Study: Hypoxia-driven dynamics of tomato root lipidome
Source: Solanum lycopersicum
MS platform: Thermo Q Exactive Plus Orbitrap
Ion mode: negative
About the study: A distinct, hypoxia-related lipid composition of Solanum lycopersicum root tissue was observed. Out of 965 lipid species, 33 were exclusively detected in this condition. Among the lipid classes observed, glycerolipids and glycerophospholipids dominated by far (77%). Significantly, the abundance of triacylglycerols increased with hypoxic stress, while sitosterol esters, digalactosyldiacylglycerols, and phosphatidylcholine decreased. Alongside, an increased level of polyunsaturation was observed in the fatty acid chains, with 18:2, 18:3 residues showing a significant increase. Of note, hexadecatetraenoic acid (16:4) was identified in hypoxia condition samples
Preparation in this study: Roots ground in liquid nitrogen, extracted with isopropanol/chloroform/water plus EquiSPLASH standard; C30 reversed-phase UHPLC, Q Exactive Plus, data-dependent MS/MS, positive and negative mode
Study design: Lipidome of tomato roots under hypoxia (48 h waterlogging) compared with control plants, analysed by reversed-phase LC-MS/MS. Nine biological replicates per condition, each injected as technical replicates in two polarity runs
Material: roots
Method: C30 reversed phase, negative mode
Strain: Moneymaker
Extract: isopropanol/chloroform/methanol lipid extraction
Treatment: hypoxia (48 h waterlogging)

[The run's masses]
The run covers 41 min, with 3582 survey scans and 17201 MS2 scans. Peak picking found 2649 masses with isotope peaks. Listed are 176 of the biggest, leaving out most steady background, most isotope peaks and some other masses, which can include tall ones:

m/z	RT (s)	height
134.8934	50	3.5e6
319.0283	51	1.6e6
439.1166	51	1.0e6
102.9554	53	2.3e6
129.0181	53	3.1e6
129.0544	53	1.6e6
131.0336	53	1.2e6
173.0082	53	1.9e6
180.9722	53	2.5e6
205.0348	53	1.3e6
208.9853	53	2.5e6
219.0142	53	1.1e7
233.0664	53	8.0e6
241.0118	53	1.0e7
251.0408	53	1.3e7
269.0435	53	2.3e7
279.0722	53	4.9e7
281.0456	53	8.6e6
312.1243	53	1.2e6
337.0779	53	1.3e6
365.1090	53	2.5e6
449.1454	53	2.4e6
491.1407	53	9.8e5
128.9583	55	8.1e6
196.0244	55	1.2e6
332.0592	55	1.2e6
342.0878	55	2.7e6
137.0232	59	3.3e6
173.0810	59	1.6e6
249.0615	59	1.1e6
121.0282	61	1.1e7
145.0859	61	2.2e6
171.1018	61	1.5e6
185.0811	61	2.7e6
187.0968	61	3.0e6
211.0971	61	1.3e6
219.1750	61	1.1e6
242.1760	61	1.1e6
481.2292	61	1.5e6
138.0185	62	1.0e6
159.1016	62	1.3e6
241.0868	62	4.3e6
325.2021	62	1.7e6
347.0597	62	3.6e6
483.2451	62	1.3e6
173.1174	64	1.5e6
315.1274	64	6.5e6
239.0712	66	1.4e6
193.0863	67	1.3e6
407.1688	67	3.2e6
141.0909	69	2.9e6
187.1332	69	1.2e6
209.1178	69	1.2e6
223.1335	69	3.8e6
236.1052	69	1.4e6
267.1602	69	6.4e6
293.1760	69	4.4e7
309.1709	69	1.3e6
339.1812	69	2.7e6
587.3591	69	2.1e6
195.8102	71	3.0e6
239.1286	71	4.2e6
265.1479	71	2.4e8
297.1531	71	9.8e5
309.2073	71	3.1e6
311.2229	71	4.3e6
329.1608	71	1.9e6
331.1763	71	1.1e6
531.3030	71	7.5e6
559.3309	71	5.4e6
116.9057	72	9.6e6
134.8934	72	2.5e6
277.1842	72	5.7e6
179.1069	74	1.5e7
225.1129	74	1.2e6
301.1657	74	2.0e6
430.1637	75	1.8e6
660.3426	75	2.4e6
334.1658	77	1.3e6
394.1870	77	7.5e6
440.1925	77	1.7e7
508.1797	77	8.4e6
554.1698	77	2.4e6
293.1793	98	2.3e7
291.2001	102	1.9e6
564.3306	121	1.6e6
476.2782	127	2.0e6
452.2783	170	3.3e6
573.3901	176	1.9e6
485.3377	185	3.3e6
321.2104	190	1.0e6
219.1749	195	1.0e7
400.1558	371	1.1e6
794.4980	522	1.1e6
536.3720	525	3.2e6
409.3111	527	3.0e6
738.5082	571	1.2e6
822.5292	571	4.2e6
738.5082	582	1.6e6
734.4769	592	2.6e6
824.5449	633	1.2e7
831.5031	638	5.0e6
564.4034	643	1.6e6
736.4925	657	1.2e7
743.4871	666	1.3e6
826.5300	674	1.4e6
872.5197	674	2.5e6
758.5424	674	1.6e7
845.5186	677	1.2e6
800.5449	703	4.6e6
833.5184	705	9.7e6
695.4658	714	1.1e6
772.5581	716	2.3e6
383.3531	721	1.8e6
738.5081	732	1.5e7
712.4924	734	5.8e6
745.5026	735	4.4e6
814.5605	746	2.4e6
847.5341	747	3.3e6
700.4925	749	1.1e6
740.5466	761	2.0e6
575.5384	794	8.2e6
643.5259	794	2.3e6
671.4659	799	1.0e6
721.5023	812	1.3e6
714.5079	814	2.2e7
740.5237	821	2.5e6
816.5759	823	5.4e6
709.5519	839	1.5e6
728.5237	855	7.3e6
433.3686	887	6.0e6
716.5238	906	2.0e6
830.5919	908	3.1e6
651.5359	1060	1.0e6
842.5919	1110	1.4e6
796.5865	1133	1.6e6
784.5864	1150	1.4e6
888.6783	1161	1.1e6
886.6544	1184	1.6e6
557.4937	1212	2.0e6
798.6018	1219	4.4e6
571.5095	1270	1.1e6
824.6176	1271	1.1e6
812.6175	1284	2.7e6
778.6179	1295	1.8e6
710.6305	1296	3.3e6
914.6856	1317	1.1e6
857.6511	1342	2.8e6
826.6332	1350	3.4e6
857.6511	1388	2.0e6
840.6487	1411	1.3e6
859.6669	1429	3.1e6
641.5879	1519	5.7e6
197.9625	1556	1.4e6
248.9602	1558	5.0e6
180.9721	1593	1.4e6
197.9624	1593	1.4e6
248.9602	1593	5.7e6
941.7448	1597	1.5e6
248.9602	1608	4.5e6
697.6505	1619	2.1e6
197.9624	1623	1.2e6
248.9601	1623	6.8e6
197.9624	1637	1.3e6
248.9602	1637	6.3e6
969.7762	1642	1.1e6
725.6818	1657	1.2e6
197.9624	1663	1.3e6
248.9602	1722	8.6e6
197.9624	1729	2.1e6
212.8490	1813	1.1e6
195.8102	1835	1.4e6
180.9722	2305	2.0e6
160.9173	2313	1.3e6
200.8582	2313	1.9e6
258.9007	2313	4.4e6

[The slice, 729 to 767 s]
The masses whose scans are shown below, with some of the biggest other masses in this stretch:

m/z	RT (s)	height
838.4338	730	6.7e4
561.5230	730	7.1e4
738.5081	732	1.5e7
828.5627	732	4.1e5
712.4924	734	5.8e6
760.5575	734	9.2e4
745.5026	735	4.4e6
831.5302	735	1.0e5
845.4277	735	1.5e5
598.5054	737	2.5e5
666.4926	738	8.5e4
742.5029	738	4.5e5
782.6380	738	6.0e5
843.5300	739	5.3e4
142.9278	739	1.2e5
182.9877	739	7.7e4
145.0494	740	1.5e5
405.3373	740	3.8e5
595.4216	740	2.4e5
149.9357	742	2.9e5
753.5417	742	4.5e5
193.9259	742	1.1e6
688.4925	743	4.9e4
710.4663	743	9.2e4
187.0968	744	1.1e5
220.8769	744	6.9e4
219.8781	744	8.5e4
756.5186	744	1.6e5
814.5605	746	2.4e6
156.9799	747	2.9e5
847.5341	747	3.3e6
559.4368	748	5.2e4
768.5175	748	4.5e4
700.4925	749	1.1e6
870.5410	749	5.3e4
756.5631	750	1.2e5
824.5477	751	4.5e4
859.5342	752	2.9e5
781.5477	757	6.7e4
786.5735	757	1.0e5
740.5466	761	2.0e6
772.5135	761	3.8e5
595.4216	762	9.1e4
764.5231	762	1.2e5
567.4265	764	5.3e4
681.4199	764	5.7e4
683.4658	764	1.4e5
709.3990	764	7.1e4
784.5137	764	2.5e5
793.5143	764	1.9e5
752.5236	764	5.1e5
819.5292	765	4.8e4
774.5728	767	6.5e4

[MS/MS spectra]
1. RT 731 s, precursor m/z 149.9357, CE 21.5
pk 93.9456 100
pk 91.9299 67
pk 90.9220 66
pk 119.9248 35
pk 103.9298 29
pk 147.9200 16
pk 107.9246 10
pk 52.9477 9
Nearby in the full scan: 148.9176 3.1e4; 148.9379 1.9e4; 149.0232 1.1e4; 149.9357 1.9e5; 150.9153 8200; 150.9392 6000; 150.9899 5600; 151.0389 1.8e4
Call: Reads as inorganic or metal-containing ion. (p = 0.80)

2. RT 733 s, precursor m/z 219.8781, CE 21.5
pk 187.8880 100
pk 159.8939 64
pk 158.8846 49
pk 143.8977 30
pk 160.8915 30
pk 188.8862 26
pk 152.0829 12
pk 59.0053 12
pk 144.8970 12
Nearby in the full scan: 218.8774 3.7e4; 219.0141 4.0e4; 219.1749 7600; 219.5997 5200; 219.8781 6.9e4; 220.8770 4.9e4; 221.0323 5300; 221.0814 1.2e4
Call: Reads as inorganic or metal-containing ion. (p = 0.80)

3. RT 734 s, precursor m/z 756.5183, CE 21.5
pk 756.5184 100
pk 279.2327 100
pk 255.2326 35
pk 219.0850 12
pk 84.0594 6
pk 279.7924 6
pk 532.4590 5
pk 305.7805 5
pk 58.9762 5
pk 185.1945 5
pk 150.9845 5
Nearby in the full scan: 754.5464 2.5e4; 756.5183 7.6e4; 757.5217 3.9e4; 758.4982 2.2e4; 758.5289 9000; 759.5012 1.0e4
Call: Ion C41H75NO9P-, likely [M-H]- of C41H76NO9P; structure open. (p = 0.82).
Possible structures for C41H76NO9P [M-H]- (probability):
  CCCCCC=CCC=CCCCCCCCC(=O)OC(COC(=O)CCCCCCCCCCCCCCC)COP(=O)(O)OCCNC(C)=O (in silico), p=5%
  CCCCCCC=CC=CCCCCCCCC(=O)OCC(COP(=O)(O)OCCNC(=O)CCCCCCCCCCCCCCC)OC(C)=O, p=4%
  CCCCCC=CCC=CCCCCCCCC(=O)OCC(COP(=O)(O)OCCNC(C)=O)OC(=O)CCCCCCCCCCCCCCC (in silico), p=3%
  CCCCCC=CCC=CCCCCCCCC(=O)OC(COC(C)=O)COP(=O)(O)OCCNC(=O)CCCCCCCCCCCCCCC, p=3%
  something else, p=85%
Assigned peaks:
  255.2326 = C16H31O2-
  279.2327 = C18H31O2-
  532.4590 = C30H62NO6-
  756.5184 = C41H75NO9P- (precursor)

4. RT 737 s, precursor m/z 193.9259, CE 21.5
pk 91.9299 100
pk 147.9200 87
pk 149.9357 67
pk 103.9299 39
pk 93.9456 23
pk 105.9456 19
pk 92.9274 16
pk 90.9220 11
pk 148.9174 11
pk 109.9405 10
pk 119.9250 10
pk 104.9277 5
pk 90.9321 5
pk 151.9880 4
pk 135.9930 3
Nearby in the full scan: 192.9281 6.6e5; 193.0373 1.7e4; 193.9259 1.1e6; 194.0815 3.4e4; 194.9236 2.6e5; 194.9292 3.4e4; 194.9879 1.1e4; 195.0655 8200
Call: Reads as inorganic or metal-containing ion. (p = 0.80)

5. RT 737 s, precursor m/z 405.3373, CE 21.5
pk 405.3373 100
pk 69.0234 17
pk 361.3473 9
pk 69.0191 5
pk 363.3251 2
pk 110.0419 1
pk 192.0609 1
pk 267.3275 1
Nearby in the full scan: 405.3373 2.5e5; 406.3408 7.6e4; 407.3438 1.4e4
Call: Composition C26H45O3-; not identified further. This scan alone may not settle the call.

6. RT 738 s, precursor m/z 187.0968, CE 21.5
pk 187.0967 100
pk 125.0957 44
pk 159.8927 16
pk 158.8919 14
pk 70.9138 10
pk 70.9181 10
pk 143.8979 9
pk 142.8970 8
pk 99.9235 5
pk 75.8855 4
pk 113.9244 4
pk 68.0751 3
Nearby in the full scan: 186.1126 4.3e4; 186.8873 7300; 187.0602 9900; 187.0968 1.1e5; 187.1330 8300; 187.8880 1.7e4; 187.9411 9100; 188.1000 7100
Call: Reads as inorganic or metal-containing ion. This scan alone may not settle the call. (p = 0.78)

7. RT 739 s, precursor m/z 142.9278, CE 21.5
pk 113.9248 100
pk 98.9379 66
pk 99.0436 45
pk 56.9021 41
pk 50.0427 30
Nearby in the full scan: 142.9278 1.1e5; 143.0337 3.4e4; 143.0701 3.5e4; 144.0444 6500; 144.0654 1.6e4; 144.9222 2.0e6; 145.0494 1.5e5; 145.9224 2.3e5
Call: Reads as inorganic or metal-containing ion. (p = 0.65)

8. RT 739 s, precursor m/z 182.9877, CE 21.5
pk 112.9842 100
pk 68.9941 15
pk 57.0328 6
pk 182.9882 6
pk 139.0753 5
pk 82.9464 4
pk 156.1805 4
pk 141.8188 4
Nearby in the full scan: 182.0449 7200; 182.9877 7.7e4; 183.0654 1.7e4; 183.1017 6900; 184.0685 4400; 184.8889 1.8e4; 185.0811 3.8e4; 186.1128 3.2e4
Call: Reads as inorganic or metal-containing ion. This scan alone may not settle the call. (p = 0.78)

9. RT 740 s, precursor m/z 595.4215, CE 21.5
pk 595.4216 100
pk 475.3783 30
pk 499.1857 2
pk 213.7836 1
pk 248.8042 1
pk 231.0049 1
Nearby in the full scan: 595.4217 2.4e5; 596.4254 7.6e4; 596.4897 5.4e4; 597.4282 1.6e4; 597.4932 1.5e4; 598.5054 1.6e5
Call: Best ion formula, uncertain: C34H59O8-. (p = 0.59).
Assigned peaks:
  475.3783 = C30H51O4-
  595.4216 = C34H59O8- (precursor)

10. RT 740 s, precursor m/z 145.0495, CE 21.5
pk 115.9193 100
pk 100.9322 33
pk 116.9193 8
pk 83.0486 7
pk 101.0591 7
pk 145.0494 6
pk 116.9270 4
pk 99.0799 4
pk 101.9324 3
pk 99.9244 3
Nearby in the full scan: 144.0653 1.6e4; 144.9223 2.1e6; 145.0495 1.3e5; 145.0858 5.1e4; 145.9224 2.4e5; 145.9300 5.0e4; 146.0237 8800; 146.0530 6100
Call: Reads as inorganic or metal-containing ion. (p = 0.80) The spectrum may be mixed.

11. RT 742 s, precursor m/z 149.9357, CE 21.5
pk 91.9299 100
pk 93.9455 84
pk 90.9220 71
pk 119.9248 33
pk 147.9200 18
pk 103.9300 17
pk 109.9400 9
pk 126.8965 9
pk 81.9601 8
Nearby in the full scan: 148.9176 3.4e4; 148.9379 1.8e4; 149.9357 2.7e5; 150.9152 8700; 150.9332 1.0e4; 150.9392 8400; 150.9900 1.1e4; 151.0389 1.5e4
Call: Reads as inorganic or metal-containing ion. (p = 0.80)

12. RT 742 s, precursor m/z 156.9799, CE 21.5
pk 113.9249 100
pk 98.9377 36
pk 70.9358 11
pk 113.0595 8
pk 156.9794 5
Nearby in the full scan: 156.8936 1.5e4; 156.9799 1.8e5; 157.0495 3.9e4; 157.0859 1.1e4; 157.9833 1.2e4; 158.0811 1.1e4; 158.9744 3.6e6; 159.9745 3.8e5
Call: Reads as inorganic or metal-containing ion. (p = 0.80)

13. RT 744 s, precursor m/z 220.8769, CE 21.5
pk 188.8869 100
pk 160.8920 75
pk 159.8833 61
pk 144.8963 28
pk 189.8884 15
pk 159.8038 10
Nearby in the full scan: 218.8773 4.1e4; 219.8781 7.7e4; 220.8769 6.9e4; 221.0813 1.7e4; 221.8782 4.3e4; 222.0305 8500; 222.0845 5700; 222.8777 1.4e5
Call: Reads as inorganic or metal-containing ion. (p = 0.80)

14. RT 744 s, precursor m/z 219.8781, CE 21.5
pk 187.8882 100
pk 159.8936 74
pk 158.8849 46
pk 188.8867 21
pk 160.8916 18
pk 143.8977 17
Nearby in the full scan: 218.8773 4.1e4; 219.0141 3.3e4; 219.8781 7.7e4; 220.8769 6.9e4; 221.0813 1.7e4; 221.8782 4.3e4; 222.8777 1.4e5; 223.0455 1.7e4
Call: Reads as inorganic or metal-containing ion. (p = 0.80)

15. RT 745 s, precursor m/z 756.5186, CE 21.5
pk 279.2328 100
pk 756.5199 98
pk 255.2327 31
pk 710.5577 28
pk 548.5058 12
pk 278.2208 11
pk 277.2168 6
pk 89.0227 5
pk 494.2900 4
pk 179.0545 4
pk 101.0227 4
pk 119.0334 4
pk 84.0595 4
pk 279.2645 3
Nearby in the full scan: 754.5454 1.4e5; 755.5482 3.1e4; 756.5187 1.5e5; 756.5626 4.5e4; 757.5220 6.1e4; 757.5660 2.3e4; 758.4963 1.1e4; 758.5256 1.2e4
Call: Probably PE 36:3;O, C41H76NO9P, as [M-H]-. (p = 0.75).
Assigned peaks:
  255.2327 = C16H31O2-
  277.2168 = C18H29O2-
  279.2328 = C18H31O2-
  548.5058 = C35H66NO3-
  756.5199 = C41H75NO9P- (precursor)

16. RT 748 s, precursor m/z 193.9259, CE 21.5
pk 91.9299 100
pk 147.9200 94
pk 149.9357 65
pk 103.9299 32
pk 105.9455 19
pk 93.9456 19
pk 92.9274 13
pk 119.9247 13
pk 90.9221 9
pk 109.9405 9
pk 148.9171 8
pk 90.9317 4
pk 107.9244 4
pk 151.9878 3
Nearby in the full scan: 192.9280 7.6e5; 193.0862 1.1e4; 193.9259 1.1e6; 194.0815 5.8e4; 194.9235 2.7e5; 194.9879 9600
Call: Reads as inorganic or metal-containing ion. (p = 0.80)

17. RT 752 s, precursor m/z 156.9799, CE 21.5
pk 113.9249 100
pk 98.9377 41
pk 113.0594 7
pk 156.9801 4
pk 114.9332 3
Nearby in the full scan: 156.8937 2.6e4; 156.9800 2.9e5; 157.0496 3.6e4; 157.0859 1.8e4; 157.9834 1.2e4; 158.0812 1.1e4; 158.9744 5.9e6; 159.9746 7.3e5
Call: Reads as inorganic or metal-containing ion. (p = 0.80)

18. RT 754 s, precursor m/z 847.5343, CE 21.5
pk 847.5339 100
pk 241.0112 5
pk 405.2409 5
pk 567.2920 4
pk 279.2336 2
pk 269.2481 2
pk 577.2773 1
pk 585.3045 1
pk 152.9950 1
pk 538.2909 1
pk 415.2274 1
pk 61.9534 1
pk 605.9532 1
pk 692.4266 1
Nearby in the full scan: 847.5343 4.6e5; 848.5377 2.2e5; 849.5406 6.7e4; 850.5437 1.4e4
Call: Level 3: PI 17:0_18:2 | C44H81O13P | [M-H]-.
Assigned peaks:
  152.9950 = C3H6O5P-
  241.0112 = C6H10O8P-
  269.2481 = C17H33O2-
  279.2336 = C18H31O2-
  405.2409 = C20H38O6P-
  415.2274 = C28H31O3-
  567.2920 = C26H48O11P-
  577.2773 = C27H46O11P-
  585.3045 = C26H50O12P-
  692.4266 = C35H65O11P-•
  847.5339 = C44H80O13P- (precursor)

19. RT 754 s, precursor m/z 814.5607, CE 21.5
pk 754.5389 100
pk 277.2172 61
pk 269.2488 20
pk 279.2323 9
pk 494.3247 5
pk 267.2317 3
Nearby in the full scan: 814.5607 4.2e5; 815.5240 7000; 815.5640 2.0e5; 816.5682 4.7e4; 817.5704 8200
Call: phosphatidylcholine; PC 17:0_18:3; C43H80NO8P; [M+HCOO]-.
Assigned peaks:
  269.2488 = C17H33O2-
  277.2172 = C18H29O2-
  279.2323 = C18H31O2-
  494.3247 = C24H49NO7P-
  754.5389 = C42H77NO8P-

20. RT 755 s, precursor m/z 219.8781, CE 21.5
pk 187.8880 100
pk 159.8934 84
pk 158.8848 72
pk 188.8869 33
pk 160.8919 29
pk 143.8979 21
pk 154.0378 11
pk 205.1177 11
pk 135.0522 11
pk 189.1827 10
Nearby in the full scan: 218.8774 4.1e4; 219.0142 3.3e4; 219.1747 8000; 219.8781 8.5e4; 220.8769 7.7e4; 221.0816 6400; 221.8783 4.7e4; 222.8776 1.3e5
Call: Reads as inorganic or metal-containing ion. (p = 0.80)

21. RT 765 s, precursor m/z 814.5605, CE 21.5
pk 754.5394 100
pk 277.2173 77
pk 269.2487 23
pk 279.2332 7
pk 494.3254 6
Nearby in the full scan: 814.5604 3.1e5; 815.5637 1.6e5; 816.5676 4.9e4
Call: The fragments point to phosphatidylcholine: PC 17:0_18:3, C43H80NO8P, [M+HCOO]-.
Assigned peaks:
  269.2487 = C17H33O2-
  277.2173 = C18H29O2-
  279.2332 = C18H31O2-
  494.3254 = C24H49NO7P-
  754.5394 = C42H77NO8P-

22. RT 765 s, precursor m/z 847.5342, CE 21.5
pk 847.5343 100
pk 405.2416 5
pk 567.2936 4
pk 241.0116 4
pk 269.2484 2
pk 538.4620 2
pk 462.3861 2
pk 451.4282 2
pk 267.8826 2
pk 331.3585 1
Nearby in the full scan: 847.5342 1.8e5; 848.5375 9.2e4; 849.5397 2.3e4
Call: Ion C44H80O13P-, likely [M-H]- of C44H81O13P; structure open. (p = 0.97).
Assigned peaks:
  241.0116 = C6H10O8P-
  269.2484 = C17H33O2-
  405.2416 = C20H38O6P-
  462.3861 = C33H50O-•
  567.2936 = C26H48O11P-
  847.5343 = C44H80O13P- (precursor)

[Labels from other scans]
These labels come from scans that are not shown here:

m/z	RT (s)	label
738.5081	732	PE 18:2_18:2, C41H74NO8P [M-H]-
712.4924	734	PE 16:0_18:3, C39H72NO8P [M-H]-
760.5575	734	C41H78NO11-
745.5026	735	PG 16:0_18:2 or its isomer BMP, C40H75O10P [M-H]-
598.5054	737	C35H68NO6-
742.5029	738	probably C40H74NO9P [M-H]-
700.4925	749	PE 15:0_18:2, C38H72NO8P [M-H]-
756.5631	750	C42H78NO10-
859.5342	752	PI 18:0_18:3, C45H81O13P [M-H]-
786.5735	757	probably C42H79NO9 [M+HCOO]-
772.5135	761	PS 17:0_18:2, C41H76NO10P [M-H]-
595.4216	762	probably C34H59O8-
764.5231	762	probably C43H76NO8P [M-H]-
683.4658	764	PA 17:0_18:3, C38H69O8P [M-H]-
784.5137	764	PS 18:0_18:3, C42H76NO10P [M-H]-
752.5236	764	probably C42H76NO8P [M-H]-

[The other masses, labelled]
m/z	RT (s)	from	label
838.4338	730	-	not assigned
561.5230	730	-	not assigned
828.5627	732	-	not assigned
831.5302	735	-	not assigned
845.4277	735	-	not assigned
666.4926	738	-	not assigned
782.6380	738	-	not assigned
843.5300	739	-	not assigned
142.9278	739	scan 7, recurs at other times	probably an inorganic or metal-containing ion (perhaps background, or a peak's tail)
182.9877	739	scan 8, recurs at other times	probably an inorganic or metal-containing ion (perhaps background, or a peak's tail)
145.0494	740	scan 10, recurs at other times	probably an inorganic or metal-containing ion (perhaps background, or a peak's tail)
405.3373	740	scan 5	probably C26H45O3-
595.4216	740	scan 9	tentatively C34H59O8-
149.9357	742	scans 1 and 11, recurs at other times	probably an inorganic or metal-containing ion (perhaps background, or a peak's tail)
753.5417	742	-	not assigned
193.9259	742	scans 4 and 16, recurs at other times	probably an inorganic or metal-containing ion (perhaps background, or a peak's tail)
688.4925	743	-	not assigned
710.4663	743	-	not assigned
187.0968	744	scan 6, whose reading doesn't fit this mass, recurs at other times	not assigned (perhaps background, or a peak's tail)
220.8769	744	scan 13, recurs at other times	probably an inorganic or metal-containing ion (perhaps background, or a peak's tail)
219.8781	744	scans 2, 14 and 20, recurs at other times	probably an inorganic or metal-containing ion (perhaps background, or a peak's tail)
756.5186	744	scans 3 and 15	likely PE 36:3;O, C41H76NO9P [M-H]-
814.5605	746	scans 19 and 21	PC 17:0_18:3, C43H80NO8P [M+HCOO]-
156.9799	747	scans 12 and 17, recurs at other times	probably an inorganic or metal-containing ion (perhaps background, or a peak's tail)
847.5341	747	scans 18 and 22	PI 17:0_18:2, C44H81O13P [M-H]-
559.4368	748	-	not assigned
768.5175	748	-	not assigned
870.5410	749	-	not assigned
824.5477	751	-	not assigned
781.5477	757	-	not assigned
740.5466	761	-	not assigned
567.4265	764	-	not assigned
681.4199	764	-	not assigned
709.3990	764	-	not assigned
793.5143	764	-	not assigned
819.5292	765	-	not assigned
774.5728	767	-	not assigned